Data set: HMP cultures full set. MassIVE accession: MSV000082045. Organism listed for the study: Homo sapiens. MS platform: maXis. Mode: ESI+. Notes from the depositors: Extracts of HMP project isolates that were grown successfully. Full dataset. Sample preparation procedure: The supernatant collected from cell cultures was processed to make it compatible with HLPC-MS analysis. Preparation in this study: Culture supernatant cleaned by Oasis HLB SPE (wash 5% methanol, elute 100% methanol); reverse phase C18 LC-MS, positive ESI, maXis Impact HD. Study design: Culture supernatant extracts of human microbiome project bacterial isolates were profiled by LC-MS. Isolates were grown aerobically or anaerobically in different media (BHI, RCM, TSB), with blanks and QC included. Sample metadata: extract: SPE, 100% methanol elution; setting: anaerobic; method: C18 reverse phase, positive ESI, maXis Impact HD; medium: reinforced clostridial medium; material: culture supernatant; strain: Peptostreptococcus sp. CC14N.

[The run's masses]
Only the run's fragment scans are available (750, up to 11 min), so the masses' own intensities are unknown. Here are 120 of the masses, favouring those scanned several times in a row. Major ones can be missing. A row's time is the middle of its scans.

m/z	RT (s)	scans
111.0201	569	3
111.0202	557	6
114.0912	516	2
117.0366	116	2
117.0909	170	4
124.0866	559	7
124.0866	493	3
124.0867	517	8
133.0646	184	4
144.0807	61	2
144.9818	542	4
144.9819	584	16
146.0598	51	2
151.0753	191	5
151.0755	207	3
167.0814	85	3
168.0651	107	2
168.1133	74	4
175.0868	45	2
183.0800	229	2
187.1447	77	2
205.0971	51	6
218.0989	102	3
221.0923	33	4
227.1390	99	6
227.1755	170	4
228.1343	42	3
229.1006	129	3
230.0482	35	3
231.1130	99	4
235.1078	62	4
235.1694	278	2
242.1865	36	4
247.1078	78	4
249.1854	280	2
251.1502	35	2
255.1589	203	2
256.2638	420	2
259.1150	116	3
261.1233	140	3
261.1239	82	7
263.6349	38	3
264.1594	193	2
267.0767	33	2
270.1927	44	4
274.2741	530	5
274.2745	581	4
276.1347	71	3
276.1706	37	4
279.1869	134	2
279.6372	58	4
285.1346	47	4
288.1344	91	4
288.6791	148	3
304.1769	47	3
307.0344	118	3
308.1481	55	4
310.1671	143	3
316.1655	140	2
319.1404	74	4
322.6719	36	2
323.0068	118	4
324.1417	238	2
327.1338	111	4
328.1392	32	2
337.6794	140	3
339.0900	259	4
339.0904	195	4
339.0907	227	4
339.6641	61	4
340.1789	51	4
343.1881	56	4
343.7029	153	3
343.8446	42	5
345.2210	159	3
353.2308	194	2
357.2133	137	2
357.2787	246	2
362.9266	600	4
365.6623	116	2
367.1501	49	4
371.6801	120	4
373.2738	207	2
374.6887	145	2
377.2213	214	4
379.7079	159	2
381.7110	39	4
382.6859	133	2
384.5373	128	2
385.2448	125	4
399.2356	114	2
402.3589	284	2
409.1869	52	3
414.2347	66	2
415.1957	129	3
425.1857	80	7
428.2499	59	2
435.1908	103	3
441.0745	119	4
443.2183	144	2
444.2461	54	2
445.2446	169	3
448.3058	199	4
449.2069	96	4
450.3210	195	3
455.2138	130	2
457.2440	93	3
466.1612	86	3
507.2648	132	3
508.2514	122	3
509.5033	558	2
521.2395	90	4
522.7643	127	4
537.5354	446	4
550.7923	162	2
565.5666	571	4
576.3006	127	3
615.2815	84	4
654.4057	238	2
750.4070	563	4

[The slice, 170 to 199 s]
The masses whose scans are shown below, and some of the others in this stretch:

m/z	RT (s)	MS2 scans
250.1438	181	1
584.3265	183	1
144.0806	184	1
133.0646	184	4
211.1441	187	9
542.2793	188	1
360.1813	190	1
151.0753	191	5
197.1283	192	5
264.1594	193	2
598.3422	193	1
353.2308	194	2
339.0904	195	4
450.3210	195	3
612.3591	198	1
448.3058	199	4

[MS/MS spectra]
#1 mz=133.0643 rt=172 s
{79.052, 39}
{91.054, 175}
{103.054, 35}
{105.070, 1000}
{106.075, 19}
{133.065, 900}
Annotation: Ion formula C9H9O+; adduct and structure open. (p = 1.00).
Peak formulas, by exact mass: 91.054 C7H7+ (loss of C2H2O); 105.070 C8H9+ (loss of CO); 133.065 C9H9O+ precursor

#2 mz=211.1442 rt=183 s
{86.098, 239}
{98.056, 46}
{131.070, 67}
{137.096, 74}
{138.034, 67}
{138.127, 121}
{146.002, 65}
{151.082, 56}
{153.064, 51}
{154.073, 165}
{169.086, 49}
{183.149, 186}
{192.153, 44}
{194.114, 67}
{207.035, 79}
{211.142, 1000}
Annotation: Ion formula C11H19N2O2+; adduct and structure open.

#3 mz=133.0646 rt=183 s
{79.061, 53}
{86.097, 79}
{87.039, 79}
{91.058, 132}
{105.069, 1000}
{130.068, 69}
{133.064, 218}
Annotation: Ion formula C9H9O+; adduct and structure open. This scan alone may not settle the call. (p = 0.98).
Peak formulas, by exact mass: 105.069 C8H9+ (loss of CO); 133.064 C9H9O+ precursor

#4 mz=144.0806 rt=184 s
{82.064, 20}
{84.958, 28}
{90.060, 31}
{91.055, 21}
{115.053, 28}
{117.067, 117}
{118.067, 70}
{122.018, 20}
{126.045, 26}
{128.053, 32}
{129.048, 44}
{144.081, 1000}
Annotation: Ion formula probably C10H10N+.

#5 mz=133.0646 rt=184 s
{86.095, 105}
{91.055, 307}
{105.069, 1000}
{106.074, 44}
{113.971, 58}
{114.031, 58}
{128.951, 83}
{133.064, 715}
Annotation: Precursor loses CO to 105.069, C2H2O to 91.055. Low-mass fragments fit 91.055 C7H7+. Commonly read as 91.055 (benzyl or tropylium), though other structures fit.

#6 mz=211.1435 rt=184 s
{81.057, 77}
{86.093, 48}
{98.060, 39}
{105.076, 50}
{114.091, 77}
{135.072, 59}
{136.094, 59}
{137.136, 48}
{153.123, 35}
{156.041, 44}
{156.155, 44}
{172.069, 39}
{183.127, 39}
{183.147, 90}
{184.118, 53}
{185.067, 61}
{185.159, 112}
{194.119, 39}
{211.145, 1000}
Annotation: Ion formula C11H19N2O2+; adduct and structure open.

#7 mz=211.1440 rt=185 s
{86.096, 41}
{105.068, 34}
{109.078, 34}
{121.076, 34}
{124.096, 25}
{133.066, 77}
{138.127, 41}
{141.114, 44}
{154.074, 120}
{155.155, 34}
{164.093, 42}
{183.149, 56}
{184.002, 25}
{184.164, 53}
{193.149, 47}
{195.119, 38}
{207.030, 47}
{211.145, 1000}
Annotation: [M+H]+ of C11H18N2O2; a weak lead is Cyclo(proline-leucine), CC(C)CC1NC(=O)C2CCCN2C1=O or something close to it. (p = 0.60).
Possible structures for C11H18N2O2 [M+H]+ (probability): Cyclo(proline-leucine), CC(C)CC1NC(=O)C2CCCN2C1=O, p=43%; CCCCC1NC(=O)C2CCCN2C1=O, p=5%; other, p=52%
Peak formulas, by exact mass: 86.096 C5H12N+; 121.076 C7H9N2+ (loss of C4H10O2); 133.066 C9H9O+; 138.127 C9H16N+ (loss of C2H3NO2); 154.074 C7H10N2O2+•; 155.155 C9H19N2+ (loss of C2O2); 164.093 C9H12N2O+•; 183.149 C10H19N2O+ (loss of CO); 211.145 C11H19N2O2+ precursor

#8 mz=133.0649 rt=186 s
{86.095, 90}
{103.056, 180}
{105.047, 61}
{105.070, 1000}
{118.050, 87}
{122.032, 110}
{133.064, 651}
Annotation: Ion formula C9H9O+; adduct and structure open. Possibly formed in the source. (p = 1.00).
Peak formulas, by exact mass: 105.070 C8H9+ (loss of CO); 133.064 C9H9O+ precursor

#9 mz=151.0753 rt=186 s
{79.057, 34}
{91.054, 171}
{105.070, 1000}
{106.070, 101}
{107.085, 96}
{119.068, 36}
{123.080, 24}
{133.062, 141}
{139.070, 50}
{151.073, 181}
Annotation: C9H11O2+; most likely C9H10O2 as [M+H]+. No structure assigned. (p = 0.92).
Peak formulas, by exact mass: 91.054 C7H7+ (loss of C2H4O2); 105.070 C8H9+ (loss of CH2O2); 107.085 C8H11+ (loss of CO2); 151.073 C9H11O2+ precursor

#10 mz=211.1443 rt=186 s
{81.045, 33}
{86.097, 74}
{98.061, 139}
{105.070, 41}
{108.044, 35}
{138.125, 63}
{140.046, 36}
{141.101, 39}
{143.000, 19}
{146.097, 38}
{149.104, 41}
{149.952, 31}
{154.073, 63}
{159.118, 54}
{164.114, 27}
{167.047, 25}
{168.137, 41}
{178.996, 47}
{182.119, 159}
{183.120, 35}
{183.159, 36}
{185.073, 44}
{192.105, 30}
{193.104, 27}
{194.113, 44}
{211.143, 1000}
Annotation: C11H19N2O2+; most likely C11H18N2O2 as [M+H]+. No structure assigned.

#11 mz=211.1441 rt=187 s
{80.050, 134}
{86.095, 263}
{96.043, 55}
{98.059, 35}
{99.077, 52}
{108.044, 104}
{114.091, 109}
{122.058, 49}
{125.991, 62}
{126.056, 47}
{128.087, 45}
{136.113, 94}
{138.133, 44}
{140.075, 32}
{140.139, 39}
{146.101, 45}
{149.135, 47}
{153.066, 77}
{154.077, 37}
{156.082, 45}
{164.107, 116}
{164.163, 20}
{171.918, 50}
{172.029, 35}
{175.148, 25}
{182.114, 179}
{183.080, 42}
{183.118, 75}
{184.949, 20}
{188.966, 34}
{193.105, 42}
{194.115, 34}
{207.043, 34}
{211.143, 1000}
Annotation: C11H19N2O2+; most likely C11H18N2O2 as [M+H]+. No structure assigned.

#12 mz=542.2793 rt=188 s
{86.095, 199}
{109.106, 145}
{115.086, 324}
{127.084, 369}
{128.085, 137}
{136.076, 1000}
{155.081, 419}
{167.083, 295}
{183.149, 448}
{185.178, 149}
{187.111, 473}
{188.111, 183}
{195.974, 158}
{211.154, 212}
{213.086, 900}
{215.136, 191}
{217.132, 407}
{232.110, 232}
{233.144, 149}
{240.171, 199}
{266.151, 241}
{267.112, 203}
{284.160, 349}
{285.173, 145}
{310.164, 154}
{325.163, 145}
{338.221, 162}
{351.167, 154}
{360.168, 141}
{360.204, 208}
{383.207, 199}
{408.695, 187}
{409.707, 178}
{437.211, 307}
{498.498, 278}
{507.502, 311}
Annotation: Low-mass fragments fit 136.076 C8H10NO+, 115.086 C5H11N2O+. Commonly read as 136.076 (tyrosine immonium), though other structures fit.

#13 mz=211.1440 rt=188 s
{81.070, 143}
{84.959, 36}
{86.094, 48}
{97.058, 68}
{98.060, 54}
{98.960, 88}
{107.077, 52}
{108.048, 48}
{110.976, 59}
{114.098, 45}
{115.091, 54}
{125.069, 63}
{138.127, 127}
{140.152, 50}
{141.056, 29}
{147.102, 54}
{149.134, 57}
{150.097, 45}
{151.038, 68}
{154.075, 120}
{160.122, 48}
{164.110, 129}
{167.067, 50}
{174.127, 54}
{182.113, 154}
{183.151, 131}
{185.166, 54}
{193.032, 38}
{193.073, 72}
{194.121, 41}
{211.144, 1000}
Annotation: Ion formula probably C11H19N2O2+.

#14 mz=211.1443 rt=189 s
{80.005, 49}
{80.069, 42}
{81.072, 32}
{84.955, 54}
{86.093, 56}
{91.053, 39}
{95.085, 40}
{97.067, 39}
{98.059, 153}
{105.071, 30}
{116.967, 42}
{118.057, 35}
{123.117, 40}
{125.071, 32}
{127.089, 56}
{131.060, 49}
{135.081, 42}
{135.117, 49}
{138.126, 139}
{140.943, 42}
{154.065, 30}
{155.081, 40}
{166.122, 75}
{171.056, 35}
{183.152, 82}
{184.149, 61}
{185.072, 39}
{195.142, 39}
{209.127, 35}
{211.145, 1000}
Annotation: C11H19N2O2+; most likely C11H18N2O2 as [M+H]+. No structure assigned.

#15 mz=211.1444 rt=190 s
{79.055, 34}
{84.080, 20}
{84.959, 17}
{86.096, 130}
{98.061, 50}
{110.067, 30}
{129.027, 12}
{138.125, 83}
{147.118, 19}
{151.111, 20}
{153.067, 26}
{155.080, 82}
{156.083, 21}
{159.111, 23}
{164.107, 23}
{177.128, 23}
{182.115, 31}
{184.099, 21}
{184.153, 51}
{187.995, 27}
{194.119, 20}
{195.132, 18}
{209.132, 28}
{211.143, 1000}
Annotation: C11H19N2O2+; most likely C11H18N2O2 as [M+H]+. No structure assigned.

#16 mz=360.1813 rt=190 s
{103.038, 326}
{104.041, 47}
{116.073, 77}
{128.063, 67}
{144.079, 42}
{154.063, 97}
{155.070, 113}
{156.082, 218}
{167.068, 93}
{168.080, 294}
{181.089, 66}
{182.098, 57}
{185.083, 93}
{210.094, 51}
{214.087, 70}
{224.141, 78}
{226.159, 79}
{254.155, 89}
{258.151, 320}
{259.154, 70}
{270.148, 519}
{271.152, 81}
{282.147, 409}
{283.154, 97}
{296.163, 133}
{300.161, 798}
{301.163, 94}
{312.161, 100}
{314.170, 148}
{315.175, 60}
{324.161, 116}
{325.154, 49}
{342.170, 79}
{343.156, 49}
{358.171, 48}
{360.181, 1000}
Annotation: C20H26NO5+; most likely C20H25NO5 as [M+H]+. No structure assigned. (p = 0.94).
Peak formulas, by exact mass: 103.038 C4H7O3+; 154.063 C8H10O3+•; 155.070 C8H11O3+; 156.082 C11H10N+; 168.080 C12H10N+; 185.083 C12H11NO+•; 214.087 C13H12NO2+; 226.159 C16H20N+; 254.155 C17H20NO+; 270.148 C17H20NO2+ (loss of C3H6O3); 282.147 C18H20NO2+ (loss of C2H6O3); 283.154 C15H23O5+ (loss of C5H3N); 296.163 C19H22NO2+ (loss of CH2O2 + H2O); 312.161 C19H22NO3+ (loss of CH4O2); 324.161 C20H22NO3+ (loss of 2 H2O); 342.170 C20H24NO4+ (loss of H2O); 360.181 C20H26NO5+ precursor

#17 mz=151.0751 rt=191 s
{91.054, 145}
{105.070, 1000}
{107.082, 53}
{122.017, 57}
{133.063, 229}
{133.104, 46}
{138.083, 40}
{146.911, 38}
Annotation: C9H11O2+; most likely C9H10O2 as [M+H]+. No structure assigned. (p = 0.94). Class: Benzene and substituted derivatives.
Possible structures for C9H10O2 [M+H]+ (probability): 3,5-dimethylbenzoic acid, Cc1cc(C)cc(C(=O)O)c1, p=12%; 3,4-Dimethylbenzoic acid, Cc1ccc(C(=O)O)cc1C, p=5%; 2,4-dimethylbenzoic acid, Cc1ccc(C(=O)O)c(C)c1, p=4%; other, p=79%
Peak formulas, by exact mass: 91.054 C7H7+ (loss of C2H4O2); 105.070 C8H9+ (loss of CH2O2)

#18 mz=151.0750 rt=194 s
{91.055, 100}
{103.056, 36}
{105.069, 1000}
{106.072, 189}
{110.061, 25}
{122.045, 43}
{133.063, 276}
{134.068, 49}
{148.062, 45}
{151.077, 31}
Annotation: C9H11O2+; most likely C9H10O2 as [M+H]+. No structure assigned. (p = 0.84).
Peak formulas, by exact mass: 91.055 C7H7+ (loss of C2H4O2); 105.069 C8H9+ (loss of CH2O2); 133.063 C9H9O+ (loss of H2O); 151.077 C9H11O2+ precursor

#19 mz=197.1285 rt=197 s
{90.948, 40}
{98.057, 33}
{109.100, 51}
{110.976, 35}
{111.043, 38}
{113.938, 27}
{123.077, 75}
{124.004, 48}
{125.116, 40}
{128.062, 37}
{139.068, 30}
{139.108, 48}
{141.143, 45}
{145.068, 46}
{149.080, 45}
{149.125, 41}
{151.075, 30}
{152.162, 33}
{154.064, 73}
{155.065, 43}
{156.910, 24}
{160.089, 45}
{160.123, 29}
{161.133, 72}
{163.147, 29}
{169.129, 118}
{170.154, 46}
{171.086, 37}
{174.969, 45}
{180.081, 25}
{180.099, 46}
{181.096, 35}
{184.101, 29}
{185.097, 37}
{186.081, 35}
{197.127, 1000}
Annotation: Ion formula C10H17N2O2+; adduct and structure open. This scan alone may not settle the call.

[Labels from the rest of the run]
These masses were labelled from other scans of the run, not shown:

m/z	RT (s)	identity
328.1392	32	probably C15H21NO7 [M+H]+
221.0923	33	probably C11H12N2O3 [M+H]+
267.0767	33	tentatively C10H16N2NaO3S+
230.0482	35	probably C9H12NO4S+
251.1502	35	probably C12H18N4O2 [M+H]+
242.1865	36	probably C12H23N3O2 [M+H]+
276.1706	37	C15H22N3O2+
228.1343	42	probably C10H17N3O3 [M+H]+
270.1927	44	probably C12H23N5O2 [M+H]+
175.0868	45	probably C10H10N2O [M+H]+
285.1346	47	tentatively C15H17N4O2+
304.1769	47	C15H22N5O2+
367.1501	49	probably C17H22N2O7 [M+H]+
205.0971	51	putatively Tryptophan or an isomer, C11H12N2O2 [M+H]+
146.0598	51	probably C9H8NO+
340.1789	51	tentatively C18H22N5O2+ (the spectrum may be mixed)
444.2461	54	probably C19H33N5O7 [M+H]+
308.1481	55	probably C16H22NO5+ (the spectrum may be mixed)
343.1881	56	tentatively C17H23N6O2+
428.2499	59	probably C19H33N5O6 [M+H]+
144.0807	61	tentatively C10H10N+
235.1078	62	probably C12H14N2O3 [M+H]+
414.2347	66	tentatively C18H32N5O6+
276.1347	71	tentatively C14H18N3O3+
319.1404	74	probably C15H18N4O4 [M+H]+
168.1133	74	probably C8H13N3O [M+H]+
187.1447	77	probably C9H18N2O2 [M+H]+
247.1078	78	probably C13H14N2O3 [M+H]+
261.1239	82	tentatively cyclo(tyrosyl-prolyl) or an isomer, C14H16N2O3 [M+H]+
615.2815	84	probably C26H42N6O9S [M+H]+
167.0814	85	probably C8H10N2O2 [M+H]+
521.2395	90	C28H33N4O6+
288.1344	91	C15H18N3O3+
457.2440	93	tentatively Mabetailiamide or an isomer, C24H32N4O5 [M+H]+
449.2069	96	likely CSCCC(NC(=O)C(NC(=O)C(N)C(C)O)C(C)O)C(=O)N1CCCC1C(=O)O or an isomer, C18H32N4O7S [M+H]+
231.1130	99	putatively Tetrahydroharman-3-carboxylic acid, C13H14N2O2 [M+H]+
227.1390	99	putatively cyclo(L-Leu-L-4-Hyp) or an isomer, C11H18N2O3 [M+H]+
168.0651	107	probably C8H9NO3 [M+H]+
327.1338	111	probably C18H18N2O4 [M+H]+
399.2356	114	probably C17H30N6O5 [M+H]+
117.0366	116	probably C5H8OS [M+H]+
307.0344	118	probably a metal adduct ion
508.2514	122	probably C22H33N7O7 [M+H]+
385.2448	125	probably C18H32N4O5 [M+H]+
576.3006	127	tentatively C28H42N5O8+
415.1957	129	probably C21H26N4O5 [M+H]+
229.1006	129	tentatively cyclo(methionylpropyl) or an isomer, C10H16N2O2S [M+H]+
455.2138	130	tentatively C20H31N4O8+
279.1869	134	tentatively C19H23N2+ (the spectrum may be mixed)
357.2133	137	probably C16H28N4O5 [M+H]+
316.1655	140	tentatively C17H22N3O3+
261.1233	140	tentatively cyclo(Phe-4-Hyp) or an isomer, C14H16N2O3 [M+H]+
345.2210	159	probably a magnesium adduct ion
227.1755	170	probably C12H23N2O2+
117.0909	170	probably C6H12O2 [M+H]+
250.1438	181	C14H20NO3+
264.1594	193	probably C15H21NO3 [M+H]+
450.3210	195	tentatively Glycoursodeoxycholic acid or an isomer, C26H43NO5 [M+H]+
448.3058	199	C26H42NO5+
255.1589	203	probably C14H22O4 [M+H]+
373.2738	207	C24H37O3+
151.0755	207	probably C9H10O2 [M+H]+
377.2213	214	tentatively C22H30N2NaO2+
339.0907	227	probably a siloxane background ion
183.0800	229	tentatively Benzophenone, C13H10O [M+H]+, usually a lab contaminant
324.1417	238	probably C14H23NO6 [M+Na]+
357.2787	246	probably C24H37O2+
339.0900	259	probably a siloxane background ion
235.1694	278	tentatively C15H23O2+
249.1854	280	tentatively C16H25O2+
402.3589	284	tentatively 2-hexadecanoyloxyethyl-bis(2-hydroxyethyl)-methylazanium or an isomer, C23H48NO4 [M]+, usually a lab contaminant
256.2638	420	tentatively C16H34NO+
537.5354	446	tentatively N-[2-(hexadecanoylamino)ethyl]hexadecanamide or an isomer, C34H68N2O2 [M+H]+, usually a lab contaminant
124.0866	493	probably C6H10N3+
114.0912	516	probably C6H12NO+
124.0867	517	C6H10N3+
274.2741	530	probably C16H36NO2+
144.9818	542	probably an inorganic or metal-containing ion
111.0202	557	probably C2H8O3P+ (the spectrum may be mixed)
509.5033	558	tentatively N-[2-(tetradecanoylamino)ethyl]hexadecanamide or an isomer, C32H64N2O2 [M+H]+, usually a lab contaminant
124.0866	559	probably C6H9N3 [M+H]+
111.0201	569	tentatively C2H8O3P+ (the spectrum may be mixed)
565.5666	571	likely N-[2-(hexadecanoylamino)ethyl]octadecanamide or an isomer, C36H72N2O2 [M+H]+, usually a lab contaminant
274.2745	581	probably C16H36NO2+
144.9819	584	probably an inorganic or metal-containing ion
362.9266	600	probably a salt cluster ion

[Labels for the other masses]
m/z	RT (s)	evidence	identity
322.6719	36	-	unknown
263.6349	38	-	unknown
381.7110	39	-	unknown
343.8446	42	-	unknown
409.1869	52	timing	probably [2M+H]+ of the molecule that gives 205.0971 (putatively Tryptophan or an isomer)
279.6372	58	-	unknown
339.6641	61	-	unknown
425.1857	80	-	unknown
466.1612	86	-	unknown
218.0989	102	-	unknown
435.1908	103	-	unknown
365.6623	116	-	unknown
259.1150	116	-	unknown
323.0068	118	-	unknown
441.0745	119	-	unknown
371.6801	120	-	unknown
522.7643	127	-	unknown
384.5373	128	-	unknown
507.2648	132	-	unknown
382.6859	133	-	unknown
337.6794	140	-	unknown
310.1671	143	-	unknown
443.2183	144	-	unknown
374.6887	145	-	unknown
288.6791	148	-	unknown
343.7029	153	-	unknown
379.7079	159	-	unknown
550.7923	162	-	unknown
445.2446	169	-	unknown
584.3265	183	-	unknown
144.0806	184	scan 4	tentatively C10H10N+
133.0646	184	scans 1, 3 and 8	C9H9O+
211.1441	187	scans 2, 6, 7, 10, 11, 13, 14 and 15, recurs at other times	tentatively Cyclo(proline-leucine) or an isomer, C11H18N2O2 [M+H]+ (perhaps background, or a peak's tail)
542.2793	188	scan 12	unknown
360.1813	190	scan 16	probably C20H25NO5 [M+H]+
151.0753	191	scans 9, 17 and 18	probably C9H10O2 [M+H]+
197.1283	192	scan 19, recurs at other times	probably C10H17N2O2+ (perhaps background, or a peak's tail)
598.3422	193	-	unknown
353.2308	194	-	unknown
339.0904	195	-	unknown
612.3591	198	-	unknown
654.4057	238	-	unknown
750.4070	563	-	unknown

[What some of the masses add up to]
- At 51 s, 2 masses probably come from one molecule, putatively Tryptophan or an isomer (C11H12N2O2): 205.0971 [M+H]+ and 409.1869 [2M+H]+.